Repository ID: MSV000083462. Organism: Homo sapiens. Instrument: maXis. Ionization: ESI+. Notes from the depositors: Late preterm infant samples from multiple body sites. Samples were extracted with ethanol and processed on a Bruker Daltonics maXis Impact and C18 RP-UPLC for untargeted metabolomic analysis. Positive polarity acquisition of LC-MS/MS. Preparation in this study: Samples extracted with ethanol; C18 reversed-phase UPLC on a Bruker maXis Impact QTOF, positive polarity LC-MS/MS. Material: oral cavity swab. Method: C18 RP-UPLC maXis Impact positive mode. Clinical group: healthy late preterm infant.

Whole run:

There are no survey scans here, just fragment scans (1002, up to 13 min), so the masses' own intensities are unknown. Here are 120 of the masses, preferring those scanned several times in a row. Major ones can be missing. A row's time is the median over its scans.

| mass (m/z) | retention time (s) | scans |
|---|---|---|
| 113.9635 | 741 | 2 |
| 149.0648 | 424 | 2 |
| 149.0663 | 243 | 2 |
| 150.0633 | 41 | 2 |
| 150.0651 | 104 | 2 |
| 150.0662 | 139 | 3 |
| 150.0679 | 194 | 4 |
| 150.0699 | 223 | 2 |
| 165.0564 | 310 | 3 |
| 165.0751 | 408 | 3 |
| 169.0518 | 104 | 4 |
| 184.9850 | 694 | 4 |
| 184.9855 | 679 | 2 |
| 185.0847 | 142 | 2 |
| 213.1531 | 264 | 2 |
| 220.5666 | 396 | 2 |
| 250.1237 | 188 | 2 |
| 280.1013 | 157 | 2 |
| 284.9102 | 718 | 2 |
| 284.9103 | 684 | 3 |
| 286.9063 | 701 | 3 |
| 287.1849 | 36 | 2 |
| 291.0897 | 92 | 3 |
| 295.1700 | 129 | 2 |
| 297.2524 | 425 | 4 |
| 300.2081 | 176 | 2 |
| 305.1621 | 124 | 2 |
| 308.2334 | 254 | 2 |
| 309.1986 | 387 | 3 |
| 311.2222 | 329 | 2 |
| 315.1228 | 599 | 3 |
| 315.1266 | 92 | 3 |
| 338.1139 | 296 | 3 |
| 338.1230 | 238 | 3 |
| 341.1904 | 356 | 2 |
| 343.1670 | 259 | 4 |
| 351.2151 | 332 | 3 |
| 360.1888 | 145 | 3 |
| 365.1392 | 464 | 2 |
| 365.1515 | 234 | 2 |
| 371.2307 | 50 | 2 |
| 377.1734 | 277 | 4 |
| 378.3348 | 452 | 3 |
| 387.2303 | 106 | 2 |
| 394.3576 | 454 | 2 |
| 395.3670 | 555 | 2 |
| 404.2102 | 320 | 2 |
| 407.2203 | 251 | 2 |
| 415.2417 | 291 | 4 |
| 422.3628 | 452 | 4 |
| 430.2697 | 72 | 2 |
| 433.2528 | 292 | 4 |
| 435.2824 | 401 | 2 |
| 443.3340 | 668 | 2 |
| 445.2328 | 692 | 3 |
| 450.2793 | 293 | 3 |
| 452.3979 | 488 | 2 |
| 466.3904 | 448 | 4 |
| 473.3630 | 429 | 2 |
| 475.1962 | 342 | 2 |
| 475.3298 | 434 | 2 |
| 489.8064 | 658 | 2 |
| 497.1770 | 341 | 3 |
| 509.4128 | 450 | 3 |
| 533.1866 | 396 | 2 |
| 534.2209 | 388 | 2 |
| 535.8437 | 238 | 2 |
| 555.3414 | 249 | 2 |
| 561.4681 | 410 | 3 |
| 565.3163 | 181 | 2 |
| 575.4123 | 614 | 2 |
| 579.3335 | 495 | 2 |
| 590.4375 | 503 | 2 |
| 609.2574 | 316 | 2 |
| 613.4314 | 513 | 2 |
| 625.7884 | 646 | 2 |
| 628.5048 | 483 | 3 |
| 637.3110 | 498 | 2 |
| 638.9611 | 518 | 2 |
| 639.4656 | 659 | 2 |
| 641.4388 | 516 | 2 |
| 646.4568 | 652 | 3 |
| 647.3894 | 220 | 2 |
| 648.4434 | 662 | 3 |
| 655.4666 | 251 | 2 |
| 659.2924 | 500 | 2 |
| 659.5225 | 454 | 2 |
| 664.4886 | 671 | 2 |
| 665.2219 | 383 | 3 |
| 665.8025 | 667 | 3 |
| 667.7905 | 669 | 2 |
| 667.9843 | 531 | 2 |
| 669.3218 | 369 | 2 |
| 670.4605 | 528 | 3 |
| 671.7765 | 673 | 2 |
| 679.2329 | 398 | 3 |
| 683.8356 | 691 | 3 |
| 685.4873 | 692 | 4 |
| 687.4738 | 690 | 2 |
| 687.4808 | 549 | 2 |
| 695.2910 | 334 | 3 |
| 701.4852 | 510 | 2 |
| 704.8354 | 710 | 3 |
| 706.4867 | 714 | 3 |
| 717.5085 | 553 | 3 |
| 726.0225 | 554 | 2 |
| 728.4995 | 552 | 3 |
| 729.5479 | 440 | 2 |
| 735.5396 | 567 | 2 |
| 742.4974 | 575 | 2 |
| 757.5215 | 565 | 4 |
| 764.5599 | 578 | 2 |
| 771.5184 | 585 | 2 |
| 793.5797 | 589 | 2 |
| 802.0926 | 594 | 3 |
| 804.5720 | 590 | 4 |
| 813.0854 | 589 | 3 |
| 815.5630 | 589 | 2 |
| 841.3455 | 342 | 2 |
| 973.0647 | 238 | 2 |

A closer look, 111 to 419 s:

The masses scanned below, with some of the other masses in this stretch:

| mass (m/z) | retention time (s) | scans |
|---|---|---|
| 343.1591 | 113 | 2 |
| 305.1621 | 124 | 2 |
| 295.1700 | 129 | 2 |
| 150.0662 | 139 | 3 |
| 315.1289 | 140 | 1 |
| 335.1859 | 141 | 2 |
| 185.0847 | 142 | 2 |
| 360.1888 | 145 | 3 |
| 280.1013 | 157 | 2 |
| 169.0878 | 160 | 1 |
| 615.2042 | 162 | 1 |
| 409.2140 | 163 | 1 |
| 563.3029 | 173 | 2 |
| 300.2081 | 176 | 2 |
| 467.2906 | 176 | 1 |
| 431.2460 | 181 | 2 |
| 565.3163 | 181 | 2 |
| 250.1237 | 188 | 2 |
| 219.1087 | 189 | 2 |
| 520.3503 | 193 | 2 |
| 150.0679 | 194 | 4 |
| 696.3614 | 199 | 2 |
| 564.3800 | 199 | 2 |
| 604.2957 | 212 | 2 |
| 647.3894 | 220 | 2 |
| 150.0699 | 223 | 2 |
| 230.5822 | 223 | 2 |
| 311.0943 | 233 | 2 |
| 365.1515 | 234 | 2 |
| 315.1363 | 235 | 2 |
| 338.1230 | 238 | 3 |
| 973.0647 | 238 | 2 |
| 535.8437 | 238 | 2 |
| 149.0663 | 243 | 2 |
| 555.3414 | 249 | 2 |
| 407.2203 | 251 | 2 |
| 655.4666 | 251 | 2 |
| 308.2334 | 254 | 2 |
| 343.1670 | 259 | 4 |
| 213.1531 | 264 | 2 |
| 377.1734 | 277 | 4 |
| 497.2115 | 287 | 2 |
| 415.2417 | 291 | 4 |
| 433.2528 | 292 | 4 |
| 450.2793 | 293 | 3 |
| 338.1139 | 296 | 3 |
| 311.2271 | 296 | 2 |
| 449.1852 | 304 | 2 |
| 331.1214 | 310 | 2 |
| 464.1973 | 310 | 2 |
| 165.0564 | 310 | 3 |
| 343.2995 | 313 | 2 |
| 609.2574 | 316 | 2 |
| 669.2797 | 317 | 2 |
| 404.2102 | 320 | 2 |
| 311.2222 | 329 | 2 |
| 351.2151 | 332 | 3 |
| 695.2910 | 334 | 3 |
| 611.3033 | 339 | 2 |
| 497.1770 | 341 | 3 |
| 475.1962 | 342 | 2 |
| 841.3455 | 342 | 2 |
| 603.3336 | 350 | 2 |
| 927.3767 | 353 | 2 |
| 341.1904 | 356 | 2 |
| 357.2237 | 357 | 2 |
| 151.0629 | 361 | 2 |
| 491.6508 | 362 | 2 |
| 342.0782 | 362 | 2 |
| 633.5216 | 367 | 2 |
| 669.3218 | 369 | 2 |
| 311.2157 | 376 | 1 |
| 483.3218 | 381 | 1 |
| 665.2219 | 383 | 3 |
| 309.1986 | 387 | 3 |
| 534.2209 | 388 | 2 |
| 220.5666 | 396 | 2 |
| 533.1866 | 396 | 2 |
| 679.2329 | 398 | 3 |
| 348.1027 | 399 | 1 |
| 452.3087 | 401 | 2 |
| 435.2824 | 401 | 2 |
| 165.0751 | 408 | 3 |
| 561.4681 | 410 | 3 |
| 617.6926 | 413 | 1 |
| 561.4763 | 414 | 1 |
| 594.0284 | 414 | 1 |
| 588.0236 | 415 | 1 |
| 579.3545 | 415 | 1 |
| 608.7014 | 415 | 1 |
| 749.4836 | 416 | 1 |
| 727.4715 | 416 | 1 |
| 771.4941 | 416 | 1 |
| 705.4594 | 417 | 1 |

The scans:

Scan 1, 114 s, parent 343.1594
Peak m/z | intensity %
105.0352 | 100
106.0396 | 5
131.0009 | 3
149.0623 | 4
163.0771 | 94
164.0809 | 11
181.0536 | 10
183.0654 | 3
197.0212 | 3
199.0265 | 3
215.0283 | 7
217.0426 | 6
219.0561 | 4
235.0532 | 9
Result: Formula candidates: C18H23N4OS+, score 0.32.

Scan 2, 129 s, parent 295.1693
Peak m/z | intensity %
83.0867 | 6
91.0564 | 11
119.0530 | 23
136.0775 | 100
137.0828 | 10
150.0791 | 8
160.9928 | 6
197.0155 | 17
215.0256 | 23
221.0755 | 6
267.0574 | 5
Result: [M+H]+ of C15H22N2O4; probably H-Tyr-Leu-OH, CC(C)CC(NC(=O)C(N)Cc1ccc(O)cc1)C(=O)O or a near isomer. Class: Carboxylic acids and derivatives. This scan alone may not settle the call.
Structure candidates for C15H22N2O4 [M+H]+, most likely first: H-Tyr-Leu-OH, CC(C)CC(NC(=O)C(N)Cc1ccc(O)cc1)C(=O)O: 0.33; H-Tyr-Ile-OH, CCC(C)C(NC(=O)C(N)Cc1ccc(O)cc1)C(=O)O: 0.08; other: 0.59
Peaks: m/z 83.0867 C6H11+; m/z 136.0775 C8H10NO+ (loss of C7H13NO3)

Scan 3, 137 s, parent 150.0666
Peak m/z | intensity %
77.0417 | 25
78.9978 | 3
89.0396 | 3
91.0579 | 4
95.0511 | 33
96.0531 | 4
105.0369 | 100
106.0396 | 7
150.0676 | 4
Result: Best ion formula, uncertain: C7H8N3O+. This scan alone may not settle the call. Some main peaks are unassigned, so the spectrum may be mixed.

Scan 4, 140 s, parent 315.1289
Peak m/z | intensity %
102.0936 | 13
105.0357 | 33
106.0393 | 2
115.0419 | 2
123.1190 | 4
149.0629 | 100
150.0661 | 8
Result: Formula candidates: C16H19N4OS+, score 0.30.

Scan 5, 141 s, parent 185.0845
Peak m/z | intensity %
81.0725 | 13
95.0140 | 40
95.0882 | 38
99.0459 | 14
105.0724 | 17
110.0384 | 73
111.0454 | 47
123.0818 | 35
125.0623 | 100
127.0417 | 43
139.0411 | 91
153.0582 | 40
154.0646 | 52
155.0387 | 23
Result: Precursor loses CH4O to 153.0582, C2H4O2 to 125.0623. Low-mass fragments fit 99.0459 C5H7O2+.

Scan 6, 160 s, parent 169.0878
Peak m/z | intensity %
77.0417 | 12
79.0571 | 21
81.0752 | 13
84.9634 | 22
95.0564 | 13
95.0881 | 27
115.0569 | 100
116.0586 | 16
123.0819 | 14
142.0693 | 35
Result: Precursor loses CH2O2 to 123.0819, 3 H2O to 115.0569, C2H2O3 to 95.0881.

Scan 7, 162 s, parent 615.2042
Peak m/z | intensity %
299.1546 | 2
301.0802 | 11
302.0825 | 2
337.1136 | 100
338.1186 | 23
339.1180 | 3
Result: Formula candidates: C24H40O16P+, score 0.27.

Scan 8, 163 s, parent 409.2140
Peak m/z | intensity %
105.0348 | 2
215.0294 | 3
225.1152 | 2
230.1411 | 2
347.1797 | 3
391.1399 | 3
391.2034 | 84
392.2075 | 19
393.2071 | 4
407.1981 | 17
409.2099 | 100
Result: Formula candidates: C24H29N2O4+, score 0.69. The first would be C24H28N2O4 as [M+H]+. Precursor loses H2O to 391.2034.

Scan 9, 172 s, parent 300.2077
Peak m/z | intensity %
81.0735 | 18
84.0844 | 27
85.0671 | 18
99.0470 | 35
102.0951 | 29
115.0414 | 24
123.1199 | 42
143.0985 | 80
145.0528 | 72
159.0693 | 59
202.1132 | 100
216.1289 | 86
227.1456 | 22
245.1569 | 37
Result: Formula candidates: C16H31NO2P+, score 0.15.

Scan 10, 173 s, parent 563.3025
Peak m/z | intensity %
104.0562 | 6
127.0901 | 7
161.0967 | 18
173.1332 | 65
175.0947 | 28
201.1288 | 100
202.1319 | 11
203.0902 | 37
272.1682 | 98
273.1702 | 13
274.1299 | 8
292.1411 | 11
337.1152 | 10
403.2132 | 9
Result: Best ion formula, uncertain: C23H43N6O10+. This ion alone may not settle the call.
Peaks: m/z 161.0967 C11H13O+; m/z 173.1332 C13H17+; m/z 201.1288 C14H17O+; m/z 272.1682 C17H22NO2+; m/z 337.1152 C13H21O10+; m/z 403.2132 C12H31N6O9+ (loss of C11H12O)

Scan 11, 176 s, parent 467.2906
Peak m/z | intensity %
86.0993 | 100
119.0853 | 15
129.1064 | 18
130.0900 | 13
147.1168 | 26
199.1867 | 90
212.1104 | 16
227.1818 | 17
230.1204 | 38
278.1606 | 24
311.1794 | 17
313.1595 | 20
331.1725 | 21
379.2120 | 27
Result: Best ion formula, uncertain: C21H40N4NaO6+. This ion alone may not settle the call.
Peaks: m/z 119.0853 C9H11+; m/z 147.1168 C11H15+; m/z 227.1818 C17H23+; m/z 230.1204 C14H16NO2+; m/z 278.1606 C12H24NO6+ (loss of C9H16N3Na); m/z 311.1794 C19H23N2O2+; m/z 313.1595 C14H26NaO6+ (loss of C7H14N4)

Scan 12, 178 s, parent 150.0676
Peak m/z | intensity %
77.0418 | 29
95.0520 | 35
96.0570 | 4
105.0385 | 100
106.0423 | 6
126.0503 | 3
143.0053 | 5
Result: Best ion formula, uncertain: C7H8N3O+. This scan alone may not settle the call. Some main peaks are unassigned, so the spectrum may be mixed.

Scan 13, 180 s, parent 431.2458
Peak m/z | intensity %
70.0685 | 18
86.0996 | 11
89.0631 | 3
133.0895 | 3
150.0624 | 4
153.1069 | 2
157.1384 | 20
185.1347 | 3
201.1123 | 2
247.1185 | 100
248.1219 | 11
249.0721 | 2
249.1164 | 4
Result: Best ion formula, uncertain: C19H35N4O7+. This scan alone may not settle the call.
Peaks: m/z 247.1185 C11H19O6+ (loss of C8H16N4O)

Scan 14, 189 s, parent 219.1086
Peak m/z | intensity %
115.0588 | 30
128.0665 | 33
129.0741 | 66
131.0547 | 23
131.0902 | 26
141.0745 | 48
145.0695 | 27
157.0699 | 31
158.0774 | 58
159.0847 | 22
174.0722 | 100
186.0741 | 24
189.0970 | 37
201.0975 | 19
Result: Precursor loses H2O to 201.0975, CH2O to 189.0970.

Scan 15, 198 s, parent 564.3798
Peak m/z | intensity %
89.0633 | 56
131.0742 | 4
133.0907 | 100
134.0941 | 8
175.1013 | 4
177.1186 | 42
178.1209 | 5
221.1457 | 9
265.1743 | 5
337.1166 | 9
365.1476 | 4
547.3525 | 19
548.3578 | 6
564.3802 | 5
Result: Best ion formula, uncertain: C28H54NO10+. This spectrum alone may not be enough to confirm it.
Peaks: m/z 337.1166 C13H21O10+; m/z 547.3525 C28H51O10+ (loss of NH3); m/z 564.3802 C28H54NO10+ precursor

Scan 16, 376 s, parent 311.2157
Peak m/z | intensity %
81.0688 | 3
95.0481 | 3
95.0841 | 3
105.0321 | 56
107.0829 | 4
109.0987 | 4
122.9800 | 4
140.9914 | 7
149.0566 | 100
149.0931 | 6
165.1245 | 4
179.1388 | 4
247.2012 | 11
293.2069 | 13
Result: Precursor loses H2O to 293.2069, CH2O2 + H2O to 247.2012.

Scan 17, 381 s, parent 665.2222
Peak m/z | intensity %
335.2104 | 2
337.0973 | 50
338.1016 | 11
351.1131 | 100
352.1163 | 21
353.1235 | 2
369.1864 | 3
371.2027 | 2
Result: Formula candidates: C35H37O13+, score 0.14.

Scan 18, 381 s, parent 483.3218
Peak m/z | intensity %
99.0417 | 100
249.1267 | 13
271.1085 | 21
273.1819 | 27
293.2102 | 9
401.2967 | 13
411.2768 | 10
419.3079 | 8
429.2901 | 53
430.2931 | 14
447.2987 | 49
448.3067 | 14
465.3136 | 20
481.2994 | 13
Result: Precursor loses H2O to 465.3136, 2 H2O to 447.2987, 3 H2O to 429.2901.

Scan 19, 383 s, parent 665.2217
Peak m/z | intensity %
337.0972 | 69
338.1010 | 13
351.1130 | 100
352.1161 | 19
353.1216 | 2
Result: Formula candidates: C35H37O13+, score 0.21.

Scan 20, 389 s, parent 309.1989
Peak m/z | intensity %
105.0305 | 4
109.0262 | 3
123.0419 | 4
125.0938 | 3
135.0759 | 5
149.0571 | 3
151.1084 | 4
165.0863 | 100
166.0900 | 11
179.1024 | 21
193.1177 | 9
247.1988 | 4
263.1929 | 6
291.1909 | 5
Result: Formula candidates: C13H29N2O6+, score 0.09.

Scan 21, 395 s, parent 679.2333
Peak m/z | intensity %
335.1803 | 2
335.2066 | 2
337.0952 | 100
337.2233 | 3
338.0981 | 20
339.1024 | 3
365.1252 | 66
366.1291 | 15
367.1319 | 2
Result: Formula candidates: C43H35O8+, score 0.15.

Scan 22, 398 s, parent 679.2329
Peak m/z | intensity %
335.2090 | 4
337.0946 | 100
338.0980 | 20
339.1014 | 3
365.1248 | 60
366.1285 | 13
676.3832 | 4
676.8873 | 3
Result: Formula candidates: C43H35O8+, score 0.10.

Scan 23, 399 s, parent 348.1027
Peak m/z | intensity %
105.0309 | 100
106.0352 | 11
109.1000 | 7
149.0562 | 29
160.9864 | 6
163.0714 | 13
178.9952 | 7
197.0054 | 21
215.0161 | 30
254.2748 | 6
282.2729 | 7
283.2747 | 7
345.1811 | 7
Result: Formula candidates: C12H18N3O9+, score 0.19.

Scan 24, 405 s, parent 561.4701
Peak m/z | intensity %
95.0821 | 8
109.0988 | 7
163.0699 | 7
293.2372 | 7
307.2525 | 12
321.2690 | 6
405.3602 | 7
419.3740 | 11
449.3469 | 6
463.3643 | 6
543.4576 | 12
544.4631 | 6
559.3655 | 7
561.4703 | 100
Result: Precursor loses H2O to 543.4576.

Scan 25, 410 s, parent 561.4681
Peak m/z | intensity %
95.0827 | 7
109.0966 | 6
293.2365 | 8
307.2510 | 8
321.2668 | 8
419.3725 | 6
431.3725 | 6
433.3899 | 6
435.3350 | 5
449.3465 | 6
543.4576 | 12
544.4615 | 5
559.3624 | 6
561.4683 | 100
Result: Precursor loses H2O to 543.4576.

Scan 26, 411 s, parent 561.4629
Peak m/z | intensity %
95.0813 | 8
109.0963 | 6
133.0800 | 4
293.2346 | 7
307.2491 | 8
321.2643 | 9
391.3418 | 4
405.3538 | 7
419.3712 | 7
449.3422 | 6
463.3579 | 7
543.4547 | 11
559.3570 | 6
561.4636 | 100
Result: Precursor loses H2O to 543.4547.

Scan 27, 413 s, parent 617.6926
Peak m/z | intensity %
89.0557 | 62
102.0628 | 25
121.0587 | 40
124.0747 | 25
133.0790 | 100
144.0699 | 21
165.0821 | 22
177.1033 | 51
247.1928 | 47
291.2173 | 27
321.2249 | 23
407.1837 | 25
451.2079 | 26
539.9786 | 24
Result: Not annotated.

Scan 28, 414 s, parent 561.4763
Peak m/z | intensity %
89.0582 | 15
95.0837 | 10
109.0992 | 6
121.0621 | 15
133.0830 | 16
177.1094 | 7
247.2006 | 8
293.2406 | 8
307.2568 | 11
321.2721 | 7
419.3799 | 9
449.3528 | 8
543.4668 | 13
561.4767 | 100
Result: Precursor loses H2O to 543.4668. Low-mass fragments fit 89.0582 C4H9O2+. Commonly read as 89.0582 (polyethylene glycol unit), though other structures fit.

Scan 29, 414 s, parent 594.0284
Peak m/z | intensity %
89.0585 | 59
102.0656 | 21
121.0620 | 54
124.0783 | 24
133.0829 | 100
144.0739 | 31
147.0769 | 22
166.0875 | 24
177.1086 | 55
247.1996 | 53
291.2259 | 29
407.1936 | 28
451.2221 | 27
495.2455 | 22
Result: Low-mass fragments fit 89.0585 C4H9O2+. Commonly read as 89.0585 (polyethylene glycol unit), though other structures fit.

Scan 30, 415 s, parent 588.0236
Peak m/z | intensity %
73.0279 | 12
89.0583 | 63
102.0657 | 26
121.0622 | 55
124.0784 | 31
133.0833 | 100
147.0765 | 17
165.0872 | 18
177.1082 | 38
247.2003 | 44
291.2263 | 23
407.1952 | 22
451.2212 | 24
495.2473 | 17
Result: Low-mass fragments fit 89.0583 C4H9O2+, 73.0279 C3H5O2+. Commonly read as 89.0583 (polyethylene glycol unit), though other structures fit.

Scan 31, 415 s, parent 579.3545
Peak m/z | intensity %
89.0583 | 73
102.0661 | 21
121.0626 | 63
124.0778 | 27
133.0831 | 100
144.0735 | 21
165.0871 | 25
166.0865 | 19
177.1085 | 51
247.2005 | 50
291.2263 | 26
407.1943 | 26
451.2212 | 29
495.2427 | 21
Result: Low-mass fragments fit 124.0778 C7H10NO+, 89.0583 C4H9O2+. Commonly read as 89.0583 (polyethylene glycol unit), though other structures fit.

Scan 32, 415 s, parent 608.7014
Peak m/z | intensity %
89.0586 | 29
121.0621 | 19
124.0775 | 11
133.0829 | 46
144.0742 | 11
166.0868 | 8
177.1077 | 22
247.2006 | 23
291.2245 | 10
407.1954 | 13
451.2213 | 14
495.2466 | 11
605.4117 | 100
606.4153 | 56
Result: Low-mass fragments fit 124.0775 C7H10NO+, 89.0586 C4H9O2+. Commonly read as 89.0586 (polyethylene glycol unit), though other structures fit.

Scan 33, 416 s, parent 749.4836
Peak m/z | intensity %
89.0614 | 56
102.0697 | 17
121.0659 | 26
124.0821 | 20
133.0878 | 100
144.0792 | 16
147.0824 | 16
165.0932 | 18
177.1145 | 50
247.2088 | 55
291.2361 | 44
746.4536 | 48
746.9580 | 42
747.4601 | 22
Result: Low-mass fragments fit 89.0614 C4H9O2+. Commonly read as 89.0614 (polyethylene glycol unit), though other structures fit.

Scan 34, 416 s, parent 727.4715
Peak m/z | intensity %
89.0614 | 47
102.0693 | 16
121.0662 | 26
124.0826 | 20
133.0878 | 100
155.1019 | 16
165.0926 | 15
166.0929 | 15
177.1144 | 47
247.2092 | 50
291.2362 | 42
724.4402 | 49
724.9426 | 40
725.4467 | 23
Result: Low-mass fragments fit 89.0614 C4H9O2+. Commonly read as 89.0614 (polyethylene glycol unit), though other structures fit.

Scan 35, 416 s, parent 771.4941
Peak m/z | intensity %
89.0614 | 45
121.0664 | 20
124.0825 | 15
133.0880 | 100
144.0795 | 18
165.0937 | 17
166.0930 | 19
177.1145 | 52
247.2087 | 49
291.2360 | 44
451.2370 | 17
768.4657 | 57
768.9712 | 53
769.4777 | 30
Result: Low-mass fragments fit 89.0614 C4H9O2+. Commonly read as 89.0614 (polyethylene glycol unit), though other structures fit.

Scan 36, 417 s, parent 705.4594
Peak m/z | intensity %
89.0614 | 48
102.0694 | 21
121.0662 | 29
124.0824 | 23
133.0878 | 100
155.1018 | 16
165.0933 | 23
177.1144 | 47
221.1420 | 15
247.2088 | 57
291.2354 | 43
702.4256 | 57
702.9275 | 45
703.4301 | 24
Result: Low-mass fragments fit 89.0614 C4H9O2+. Commonly read as 89.0614 (polyethylene glycol unit), though other structures fit.

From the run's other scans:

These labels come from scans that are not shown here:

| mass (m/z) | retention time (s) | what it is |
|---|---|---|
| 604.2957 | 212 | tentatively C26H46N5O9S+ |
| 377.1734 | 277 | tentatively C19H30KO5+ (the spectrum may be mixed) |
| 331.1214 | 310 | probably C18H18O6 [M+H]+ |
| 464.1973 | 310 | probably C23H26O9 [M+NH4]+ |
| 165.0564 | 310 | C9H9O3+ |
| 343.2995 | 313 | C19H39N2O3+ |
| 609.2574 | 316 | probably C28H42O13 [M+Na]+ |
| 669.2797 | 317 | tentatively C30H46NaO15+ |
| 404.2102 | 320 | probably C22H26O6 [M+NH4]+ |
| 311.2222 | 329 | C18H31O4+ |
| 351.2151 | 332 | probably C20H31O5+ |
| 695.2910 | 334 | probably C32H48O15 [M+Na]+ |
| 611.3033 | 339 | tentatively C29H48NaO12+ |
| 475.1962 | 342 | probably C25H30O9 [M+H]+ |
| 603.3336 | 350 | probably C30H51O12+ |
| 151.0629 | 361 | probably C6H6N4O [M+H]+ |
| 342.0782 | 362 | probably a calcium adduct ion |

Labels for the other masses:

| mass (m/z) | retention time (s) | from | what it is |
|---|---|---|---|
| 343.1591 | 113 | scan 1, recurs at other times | unknown (perhaps background, or a peak's tail) |
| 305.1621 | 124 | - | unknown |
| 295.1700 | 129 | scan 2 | likely H-Tyr-Leu-OH or an isomer, C15H22N2O4 [M+H]+ |
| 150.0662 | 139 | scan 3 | tentatively C7H8N3O+ (the spectrum may be mixed) |
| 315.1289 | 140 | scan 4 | unknown |
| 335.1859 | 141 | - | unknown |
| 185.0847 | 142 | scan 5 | unknown |
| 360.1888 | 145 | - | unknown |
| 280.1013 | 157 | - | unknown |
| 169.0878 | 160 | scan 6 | unknown |
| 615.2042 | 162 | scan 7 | unknown |
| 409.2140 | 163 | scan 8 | unknown |
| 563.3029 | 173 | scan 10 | tentatively C23H43N6O10+ |
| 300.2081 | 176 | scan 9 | unknown |
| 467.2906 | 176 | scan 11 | tentatively C21H40N4NaO6+ |
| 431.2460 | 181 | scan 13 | tentatively C19H35N4O7+ |
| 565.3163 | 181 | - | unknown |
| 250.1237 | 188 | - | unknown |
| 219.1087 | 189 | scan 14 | unknown |
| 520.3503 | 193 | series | likely an ethoxylated polymer, in a series 44.026 Da apart in neutral mass |
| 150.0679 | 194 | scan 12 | tentatively C7H8N3O+ (the spectrum may be mixed) |
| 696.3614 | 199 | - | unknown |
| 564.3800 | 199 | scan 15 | tentatively C28H54NO10+, in a PEG-type series, so probably a contaminant |
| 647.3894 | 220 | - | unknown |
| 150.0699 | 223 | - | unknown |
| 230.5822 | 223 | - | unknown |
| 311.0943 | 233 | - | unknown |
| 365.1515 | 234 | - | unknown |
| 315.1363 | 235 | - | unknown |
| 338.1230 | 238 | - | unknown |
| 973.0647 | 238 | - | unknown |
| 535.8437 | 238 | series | likely an ethoxylated polymer, in a series 44.026 Da apart in neutral mass |
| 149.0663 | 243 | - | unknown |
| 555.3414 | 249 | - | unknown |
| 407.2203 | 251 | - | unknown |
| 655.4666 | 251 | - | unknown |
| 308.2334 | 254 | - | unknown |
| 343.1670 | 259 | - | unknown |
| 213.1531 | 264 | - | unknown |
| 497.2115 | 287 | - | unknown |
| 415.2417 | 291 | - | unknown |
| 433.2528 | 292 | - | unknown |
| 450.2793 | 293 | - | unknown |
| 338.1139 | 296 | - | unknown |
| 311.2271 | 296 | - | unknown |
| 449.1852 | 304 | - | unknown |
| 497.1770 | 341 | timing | probably [M+Na]+ of the molecule that gives 475.1962 (C25H30O9) |
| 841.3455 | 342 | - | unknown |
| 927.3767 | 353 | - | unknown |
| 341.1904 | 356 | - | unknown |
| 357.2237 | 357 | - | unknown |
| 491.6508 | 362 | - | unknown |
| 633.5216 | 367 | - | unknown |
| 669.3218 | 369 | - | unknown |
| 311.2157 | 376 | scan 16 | unknown |
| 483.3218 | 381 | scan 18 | unknown |
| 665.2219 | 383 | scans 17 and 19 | unknown |
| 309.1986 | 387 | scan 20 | unknown |
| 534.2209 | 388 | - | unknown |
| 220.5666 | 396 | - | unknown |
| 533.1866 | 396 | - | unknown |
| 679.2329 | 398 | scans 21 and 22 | unknown |
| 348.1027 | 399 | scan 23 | unknown |
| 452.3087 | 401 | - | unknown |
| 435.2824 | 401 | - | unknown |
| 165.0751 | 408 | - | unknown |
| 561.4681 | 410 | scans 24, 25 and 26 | unknown |
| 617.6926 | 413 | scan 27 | unknown |
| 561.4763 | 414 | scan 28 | unknown |
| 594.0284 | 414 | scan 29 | unknown |
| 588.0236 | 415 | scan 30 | unknown |
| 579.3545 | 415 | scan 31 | unknown |
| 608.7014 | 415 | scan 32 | unknown |
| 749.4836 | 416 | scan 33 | unknown |
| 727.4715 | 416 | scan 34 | unknown |
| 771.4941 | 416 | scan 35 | unknown |
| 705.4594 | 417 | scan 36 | unknown |

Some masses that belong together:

- At 342 s, 2 masses probably come from one molecule, C25H30O9: 475.1962 [M+H]+ and 497.1770 [M+Na]+.